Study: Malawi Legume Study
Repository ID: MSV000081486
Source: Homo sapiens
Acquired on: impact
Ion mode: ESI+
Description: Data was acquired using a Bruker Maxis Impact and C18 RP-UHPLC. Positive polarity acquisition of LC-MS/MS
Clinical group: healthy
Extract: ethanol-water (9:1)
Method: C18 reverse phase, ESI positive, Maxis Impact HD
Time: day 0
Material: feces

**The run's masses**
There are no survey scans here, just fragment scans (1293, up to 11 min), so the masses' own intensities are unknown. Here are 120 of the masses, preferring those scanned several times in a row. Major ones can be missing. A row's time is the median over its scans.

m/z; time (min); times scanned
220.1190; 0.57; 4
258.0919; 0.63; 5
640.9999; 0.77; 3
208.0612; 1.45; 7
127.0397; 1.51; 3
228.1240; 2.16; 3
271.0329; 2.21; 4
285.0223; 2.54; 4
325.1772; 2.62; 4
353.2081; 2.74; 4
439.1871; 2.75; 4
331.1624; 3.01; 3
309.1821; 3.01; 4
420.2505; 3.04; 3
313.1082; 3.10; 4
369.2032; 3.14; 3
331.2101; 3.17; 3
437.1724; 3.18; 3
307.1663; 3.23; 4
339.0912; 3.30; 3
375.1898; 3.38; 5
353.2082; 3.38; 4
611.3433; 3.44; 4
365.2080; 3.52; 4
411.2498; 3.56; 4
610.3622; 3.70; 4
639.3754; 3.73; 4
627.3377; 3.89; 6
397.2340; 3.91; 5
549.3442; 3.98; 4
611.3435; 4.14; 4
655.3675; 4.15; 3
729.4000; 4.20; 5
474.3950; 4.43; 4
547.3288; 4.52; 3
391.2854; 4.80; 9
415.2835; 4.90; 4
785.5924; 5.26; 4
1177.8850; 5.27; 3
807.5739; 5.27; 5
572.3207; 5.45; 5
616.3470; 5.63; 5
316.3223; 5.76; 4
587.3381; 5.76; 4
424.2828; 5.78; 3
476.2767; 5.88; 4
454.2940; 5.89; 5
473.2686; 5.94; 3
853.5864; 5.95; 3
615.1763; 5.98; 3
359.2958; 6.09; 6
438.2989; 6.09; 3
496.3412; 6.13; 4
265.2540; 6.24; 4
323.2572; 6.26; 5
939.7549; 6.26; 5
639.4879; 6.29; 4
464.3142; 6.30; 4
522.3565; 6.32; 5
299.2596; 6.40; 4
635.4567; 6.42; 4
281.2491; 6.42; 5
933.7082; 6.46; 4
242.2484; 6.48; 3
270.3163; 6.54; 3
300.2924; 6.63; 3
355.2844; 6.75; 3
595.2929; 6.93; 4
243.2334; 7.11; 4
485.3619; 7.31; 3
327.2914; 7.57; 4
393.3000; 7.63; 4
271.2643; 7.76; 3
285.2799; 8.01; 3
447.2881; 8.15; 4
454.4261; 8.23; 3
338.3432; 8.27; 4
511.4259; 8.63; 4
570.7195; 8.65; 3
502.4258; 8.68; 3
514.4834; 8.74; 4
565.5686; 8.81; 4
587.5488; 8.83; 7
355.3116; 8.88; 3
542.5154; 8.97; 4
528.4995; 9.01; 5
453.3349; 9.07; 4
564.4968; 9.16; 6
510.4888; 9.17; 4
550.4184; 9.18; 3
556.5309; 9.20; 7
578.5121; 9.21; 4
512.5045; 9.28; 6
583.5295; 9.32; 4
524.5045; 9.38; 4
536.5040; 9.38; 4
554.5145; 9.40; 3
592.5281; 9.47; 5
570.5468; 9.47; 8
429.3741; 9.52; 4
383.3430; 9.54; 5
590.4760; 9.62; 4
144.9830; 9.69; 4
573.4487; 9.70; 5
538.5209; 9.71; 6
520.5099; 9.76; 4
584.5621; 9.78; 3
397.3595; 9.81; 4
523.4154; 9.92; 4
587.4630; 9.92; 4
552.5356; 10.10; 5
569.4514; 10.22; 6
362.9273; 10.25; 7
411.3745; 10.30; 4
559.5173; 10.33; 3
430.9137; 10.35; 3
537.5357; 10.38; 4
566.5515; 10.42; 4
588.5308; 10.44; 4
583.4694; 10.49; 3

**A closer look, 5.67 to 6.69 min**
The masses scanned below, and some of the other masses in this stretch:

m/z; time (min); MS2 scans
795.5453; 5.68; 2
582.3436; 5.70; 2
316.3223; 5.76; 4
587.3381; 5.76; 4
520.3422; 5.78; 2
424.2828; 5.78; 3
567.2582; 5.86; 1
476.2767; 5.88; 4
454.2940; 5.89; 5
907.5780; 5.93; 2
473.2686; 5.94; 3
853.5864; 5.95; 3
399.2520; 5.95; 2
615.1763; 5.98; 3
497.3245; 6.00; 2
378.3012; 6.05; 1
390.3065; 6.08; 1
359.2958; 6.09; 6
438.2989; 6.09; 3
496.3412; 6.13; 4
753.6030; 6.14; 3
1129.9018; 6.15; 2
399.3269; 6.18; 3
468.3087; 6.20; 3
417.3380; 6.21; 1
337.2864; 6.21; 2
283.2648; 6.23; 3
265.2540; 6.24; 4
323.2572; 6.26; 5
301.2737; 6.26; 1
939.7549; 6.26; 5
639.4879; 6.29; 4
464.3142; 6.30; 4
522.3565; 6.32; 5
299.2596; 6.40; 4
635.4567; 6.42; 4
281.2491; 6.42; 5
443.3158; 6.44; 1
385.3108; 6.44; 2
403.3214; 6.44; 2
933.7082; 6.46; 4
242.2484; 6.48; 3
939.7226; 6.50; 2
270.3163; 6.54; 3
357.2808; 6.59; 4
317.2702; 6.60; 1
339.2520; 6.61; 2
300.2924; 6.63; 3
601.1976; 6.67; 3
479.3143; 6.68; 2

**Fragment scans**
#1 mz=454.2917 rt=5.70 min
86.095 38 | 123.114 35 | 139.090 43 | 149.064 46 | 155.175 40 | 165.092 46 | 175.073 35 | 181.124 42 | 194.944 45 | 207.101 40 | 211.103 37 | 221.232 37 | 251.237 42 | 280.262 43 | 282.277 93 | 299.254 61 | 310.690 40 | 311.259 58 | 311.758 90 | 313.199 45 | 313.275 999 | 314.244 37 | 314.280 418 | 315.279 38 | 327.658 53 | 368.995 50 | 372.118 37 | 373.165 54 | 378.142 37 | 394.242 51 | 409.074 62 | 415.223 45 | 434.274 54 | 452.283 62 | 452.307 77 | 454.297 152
lysophosphatidylethanolamine; LPE 16:0; C21H44NO7P; [M+H]+.

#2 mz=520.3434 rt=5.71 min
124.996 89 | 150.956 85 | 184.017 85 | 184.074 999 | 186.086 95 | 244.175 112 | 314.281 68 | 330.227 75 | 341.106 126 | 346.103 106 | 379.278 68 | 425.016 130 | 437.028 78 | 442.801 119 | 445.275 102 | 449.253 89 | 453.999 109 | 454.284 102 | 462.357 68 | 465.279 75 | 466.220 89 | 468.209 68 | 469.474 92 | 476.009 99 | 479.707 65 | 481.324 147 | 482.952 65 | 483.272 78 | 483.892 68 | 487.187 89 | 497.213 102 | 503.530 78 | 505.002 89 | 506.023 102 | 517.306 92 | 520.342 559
C26H51NO7P+; most likely C26H50NO7P as [M+H]+. No structure assigned. Class: Glycerophospholipids. A better scan would help confirm this.

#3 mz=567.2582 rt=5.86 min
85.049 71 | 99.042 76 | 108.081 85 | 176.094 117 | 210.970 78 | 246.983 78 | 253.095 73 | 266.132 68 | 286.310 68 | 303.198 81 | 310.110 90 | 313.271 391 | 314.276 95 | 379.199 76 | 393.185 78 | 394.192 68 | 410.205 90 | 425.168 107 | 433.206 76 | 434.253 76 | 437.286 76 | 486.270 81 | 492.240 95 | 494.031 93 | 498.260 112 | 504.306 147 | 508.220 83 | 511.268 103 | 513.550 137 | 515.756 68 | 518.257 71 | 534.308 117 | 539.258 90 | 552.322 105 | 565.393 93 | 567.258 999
By mass alone: 108.081 C7H10N+. No confident formula. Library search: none.

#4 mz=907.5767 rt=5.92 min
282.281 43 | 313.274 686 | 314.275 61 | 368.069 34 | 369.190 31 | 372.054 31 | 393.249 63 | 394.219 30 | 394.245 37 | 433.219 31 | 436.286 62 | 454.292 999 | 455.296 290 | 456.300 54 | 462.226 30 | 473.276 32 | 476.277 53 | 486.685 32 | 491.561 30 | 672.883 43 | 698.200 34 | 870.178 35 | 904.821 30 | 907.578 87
This mass peaks at the same time as that of scan 1, and together they fit one molecule, C21H44NO7P, as [M+H]+ there and [2M+H]+ here. The ion is then C42H89N2O14P2+.

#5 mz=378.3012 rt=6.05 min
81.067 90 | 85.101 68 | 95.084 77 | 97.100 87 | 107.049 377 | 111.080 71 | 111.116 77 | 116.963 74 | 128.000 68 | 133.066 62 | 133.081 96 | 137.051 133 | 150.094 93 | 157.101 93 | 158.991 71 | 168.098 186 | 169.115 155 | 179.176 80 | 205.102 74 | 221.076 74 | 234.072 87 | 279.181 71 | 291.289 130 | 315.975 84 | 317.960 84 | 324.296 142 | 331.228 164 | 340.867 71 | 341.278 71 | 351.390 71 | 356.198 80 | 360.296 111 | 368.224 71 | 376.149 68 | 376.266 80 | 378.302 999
Fragments: 157.101 C12H13+, 133.066 C9H9O+, 111.116 C8H15+, 111.080 C7H11O+, 107.049 C7H7O+, 85.101 C6H13+. Tentative composition C23H40NO3+.

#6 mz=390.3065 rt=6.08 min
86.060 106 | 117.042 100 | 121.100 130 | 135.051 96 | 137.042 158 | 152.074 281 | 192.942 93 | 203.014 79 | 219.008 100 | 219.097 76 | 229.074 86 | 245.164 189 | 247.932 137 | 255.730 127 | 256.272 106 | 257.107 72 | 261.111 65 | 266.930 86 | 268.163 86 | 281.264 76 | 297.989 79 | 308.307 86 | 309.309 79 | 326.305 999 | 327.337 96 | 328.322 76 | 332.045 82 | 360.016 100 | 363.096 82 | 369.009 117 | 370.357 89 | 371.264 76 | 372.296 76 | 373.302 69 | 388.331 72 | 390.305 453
By mass alone: 86.060 C4H8NO+. Formula candidates: C21H44NO3S+ 0.09. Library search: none.

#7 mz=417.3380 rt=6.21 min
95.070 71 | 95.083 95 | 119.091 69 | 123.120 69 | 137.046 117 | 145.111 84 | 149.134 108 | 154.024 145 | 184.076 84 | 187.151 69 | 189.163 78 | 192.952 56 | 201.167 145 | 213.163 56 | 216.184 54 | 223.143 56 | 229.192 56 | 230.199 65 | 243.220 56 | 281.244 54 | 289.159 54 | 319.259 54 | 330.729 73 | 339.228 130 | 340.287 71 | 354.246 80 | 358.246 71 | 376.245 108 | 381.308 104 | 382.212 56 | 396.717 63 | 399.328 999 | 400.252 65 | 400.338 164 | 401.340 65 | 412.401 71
Composition C27H45O3+; not identified further.

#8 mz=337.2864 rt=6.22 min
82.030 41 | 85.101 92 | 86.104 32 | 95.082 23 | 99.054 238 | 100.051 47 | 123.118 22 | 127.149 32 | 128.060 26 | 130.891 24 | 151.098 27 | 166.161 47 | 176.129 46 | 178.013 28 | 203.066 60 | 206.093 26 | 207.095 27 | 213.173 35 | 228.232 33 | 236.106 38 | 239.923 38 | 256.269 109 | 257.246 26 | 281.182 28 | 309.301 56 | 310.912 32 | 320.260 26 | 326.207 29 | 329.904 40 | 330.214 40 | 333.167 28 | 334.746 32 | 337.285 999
Losses from the precursor: NH3 to 320.260. Tentative composition C20H37N2O2+. A better scan would help confirm this.

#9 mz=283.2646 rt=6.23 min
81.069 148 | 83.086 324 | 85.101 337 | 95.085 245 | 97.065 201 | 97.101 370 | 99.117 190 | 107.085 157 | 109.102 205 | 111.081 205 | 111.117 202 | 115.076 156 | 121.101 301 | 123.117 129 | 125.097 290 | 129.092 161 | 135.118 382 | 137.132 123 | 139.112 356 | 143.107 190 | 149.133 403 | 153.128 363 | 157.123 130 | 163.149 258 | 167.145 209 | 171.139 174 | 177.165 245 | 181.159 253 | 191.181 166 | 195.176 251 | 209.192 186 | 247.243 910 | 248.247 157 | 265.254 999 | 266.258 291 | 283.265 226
Peaks explained: 265.254 C18H33O+, 247.243 C18H31+, 149.133 C11H17+. Composition C18H35O2+; not identified further.

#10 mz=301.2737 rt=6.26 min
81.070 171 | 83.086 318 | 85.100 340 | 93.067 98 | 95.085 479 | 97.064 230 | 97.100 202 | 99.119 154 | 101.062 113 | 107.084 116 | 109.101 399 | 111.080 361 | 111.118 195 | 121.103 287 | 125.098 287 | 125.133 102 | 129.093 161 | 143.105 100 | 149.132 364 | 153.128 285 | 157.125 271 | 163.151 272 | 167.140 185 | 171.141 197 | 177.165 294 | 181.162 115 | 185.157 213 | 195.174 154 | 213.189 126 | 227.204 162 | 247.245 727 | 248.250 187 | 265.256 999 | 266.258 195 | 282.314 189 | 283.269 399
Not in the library, but it fragments like 16-hydroxypalmitic acid (O=C(O)CCCCCCCCCCCCCCCO) offset by +28.0313 = +C2H4. 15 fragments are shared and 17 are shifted. Likely C18H36O3, observed as [M+H]+. Likely change: C2H4 more (chain two carbons longer, or two methyls). The formula is firmer than the structure.

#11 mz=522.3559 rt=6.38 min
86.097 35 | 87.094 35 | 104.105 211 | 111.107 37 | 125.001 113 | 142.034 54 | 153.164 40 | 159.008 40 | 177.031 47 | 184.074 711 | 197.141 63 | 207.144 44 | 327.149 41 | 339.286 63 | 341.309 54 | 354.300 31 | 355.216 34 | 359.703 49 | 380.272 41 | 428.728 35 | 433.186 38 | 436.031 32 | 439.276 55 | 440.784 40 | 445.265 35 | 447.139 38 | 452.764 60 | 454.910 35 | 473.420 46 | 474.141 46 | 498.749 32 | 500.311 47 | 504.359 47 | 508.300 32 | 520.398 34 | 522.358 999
Composition C26H53NO7P+; not identified further. Class: Glycerophospholipids.

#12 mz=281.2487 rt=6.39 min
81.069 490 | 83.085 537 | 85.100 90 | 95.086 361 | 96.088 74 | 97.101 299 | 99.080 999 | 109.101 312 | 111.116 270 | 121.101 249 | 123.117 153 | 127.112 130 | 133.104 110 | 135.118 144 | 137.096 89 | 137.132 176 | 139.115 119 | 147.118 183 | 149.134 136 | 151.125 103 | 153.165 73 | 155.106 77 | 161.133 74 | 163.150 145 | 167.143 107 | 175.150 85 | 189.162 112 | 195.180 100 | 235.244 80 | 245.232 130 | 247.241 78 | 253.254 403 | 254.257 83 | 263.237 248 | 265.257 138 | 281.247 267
Fragments: 253.254 C17H33O+, 109.101 C8H13+, 99.080 C6H11O+, 95.086 C7H11+, 83.085 C6H11+, 81.069 C6H9+. Composition C18H33O2+; not identified further.

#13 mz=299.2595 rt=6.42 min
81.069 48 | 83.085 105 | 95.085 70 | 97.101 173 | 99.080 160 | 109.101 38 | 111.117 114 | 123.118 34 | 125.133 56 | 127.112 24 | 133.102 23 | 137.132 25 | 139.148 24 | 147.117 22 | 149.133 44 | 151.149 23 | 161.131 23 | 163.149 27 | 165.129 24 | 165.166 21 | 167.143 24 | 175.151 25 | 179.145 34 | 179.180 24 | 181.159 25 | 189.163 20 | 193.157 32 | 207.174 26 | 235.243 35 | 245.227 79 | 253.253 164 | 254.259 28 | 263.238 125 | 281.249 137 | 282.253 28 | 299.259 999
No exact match. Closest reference: FA 18:2;O ([M+H]+ 297.2424), shifted by +2.0157 (+H2). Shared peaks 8, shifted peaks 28. So [M+H]+ of C18H34O3. Likely change: two more hydrogens (a reduced form). Treat the relationship as a lead only.

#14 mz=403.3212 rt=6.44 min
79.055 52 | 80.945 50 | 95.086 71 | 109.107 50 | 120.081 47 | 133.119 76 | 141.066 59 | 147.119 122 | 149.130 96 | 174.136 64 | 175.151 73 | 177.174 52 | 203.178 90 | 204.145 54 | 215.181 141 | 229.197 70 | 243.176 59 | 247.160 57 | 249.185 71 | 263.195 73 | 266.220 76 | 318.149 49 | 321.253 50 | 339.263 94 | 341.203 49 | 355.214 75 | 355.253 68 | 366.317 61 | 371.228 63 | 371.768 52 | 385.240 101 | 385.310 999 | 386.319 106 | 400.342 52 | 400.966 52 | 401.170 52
Composition C26H43O3+; not identified further. Class: Steroids and steroid derivatives.

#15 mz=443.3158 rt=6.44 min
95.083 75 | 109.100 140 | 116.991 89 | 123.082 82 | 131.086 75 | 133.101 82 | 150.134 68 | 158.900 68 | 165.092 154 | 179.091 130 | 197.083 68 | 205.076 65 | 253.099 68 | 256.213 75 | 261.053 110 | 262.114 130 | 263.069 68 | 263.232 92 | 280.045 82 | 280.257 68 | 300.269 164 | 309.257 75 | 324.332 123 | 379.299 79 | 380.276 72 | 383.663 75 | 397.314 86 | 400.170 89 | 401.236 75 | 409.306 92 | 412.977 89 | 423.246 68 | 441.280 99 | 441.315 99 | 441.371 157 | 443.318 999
Losses from the precursor: CH2O2 + H2O to 379.299. Tentative composition C28H43O4+.

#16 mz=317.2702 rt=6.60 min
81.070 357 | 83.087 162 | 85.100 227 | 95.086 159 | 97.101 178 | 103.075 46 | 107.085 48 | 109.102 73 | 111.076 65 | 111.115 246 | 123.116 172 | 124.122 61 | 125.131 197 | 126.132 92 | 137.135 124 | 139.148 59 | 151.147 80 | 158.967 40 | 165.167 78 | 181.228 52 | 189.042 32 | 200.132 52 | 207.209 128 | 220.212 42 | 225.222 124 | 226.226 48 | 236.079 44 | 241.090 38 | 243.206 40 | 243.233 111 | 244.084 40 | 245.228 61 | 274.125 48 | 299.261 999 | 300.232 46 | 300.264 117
Losses from the precursor: H2O to 299.261. A weak lead: MG 15:0, C18H36O4, [M+H]+. A better scan would help confirm this.

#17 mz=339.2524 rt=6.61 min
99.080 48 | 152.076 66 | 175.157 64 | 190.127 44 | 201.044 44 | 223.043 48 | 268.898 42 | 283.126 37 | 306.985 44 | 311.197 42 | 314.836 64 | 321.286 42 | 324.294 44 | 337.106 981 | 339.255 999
Elutes with scan 16, and the two masses fit one molecule, C18H36O4, as [M+H]+ there and [M+Na]+ here. Without that clue: Tentative composition C20H35O4+. A better scan would help confirm this.

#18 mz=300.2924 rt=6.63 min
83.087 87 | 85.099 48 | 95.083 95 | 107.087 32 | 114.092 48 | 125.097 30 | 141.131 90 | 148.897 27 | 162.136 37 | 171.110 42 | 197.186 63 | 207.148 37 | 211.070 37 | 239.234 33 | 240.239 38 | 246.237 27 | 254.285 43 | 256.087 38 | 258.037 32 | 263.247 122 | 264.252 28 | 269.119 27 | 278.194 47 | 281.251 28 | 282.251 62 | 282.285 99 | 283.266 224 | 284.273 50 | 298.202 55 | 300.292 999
Losses from the precursor: NH3 to 283.266. Composition C18H38NO2+; not identified further. A better scan would help confirm this.

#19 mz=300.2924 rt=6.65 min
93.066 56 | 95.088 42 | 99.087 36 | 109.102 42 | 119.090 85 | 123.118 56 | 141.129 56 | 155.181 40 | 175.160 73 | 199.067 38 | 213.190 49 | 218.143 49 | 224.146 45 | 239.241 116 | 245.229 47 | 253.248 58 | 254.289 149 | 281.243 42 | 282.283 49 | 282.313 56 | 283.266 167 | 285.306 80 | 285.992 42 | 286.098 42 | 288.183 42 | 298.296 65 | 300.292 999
Losses from the precursor: NH3 to 283.266, H2O to 282.283, CH2O2 to 254.289. Composition C18H38NO2+; not identified further. A better scan would help confirm this.

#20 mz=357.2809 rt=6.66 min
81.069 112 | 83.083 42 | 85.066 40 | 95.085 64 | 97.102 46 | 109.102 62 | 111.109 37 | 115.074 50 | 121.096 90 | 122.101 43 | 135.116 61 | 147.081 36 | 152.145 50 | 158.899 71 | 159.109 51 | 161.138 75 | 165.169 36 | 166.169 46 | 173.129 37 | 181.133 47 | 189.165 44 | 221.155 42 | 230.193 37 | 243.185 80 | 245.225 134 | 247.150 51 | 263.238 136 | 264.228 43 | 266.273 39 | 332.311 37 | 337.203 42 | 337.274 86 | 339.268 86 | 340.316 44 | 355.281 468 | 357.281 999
Tentative composition C24H37O2+. A better scan would help confirm this.

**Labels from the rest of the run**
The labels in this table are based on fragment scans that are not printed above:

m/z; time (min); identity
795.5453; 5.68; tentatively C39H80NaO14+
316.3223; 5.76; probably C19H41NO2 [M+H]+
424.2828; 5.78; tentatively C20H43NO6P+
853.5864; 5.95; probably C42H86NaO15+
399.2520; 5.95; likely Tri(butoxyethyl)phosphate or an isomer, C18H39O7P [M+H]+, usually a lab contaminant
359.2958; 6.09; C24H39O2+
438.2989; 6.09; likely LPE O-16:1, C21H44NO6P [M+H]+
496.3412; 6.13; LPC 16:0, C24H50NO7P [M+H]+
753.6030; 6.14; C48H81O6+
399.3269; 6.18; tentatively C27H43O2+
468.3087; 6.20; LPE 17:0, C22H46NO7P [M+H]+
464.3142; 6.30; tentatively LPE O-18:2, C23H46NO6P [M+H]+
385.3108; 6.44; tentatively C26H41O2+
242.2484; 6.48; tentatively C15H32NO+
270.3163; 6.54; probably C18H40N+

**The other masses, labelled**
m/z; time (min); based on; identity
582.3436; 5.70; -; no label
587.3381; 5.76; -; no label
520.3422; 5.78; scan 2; probably C26H50NO7P [M+H]+
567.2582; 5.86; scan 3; no label
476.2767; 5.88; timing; probably [M+Na]+ of the molecule that gives 454.2940 (LPE 16:0)
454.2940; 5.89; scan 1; LPE 16:0, C21H44NO7P [M+H]+
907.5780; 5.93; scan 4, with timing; probably [2M+H]+ of the molecule that gives 454.2940 (LPE 16:0)
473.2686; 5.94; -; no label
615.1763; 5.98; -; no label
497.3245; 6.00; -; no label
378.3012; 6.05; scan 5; tentatively C23H40NO3+
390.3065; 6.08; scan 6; no label
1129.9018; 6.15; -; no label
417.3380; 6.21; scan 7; C27H45O3+
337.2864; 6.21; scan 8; tentatively C20H37N2O2+
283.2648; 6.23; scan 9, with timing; probably [M+H-H2O]+ of the molecule that gives 301.2737 (C18H36O3)
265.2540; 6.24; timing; probably [M+H-2H2O]+ of the molecule that gives 301.2737 (C18H36O3)
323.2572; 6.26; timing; probably [M+Na]+ of the molecule that gives 301.2737 (C18H36O3)
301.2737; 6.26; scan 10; probably C18H36O3 [M+H]+
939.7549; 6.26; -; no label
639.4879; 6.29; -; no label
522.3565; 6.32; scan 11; C26H53NO7P+
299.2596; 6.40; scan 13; probably C18H34O3 [M+H]+
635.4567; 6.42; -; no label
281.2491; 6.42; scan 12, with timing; probably [M+H-H2O]+ of the molecule that gives 299.2596 (C18H34O3)
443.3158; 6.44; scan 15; tentatively C28H43O4+
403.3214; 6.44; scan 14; C26H43O3+
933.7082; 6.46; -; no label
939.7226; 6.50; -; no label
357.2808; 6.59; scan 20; tentatively C24H37O2+
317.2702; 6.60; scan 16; tentatively MG 15:0, C18H36O4 [M+H]+
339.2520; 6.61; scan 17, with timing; tentatively C20H35O4+, though it may just be [M+Na]+ of the molecule that gives 317.2702 (tentatively MG 15:0)
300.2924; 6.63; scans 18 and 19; probably C18H38NO2+
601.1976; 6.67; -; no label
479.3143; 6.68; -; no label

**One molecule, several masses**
- At 5.89 min, 3 masses probably come from one molecule, LPE 16:0 (C21H44NO7P): 454.2940 [M+H]+, 476.2767 [M+Na]+ and 907.5780 [2M+H]+.
- At 6.26 min, 4 masses probably come from one molecule, C18H36O3: 301.2737 [M+H]+, 323.2572 [M+Na]+, 283.2648 [M+H-H2O]+ and 265.2540 [M+H-2H2O]+.
- At 6.40 min, 2 masses probably come from one molecule, C18H34O3: 299.2596 [M+H]+ and 281.2491 [M+H-H2O]+.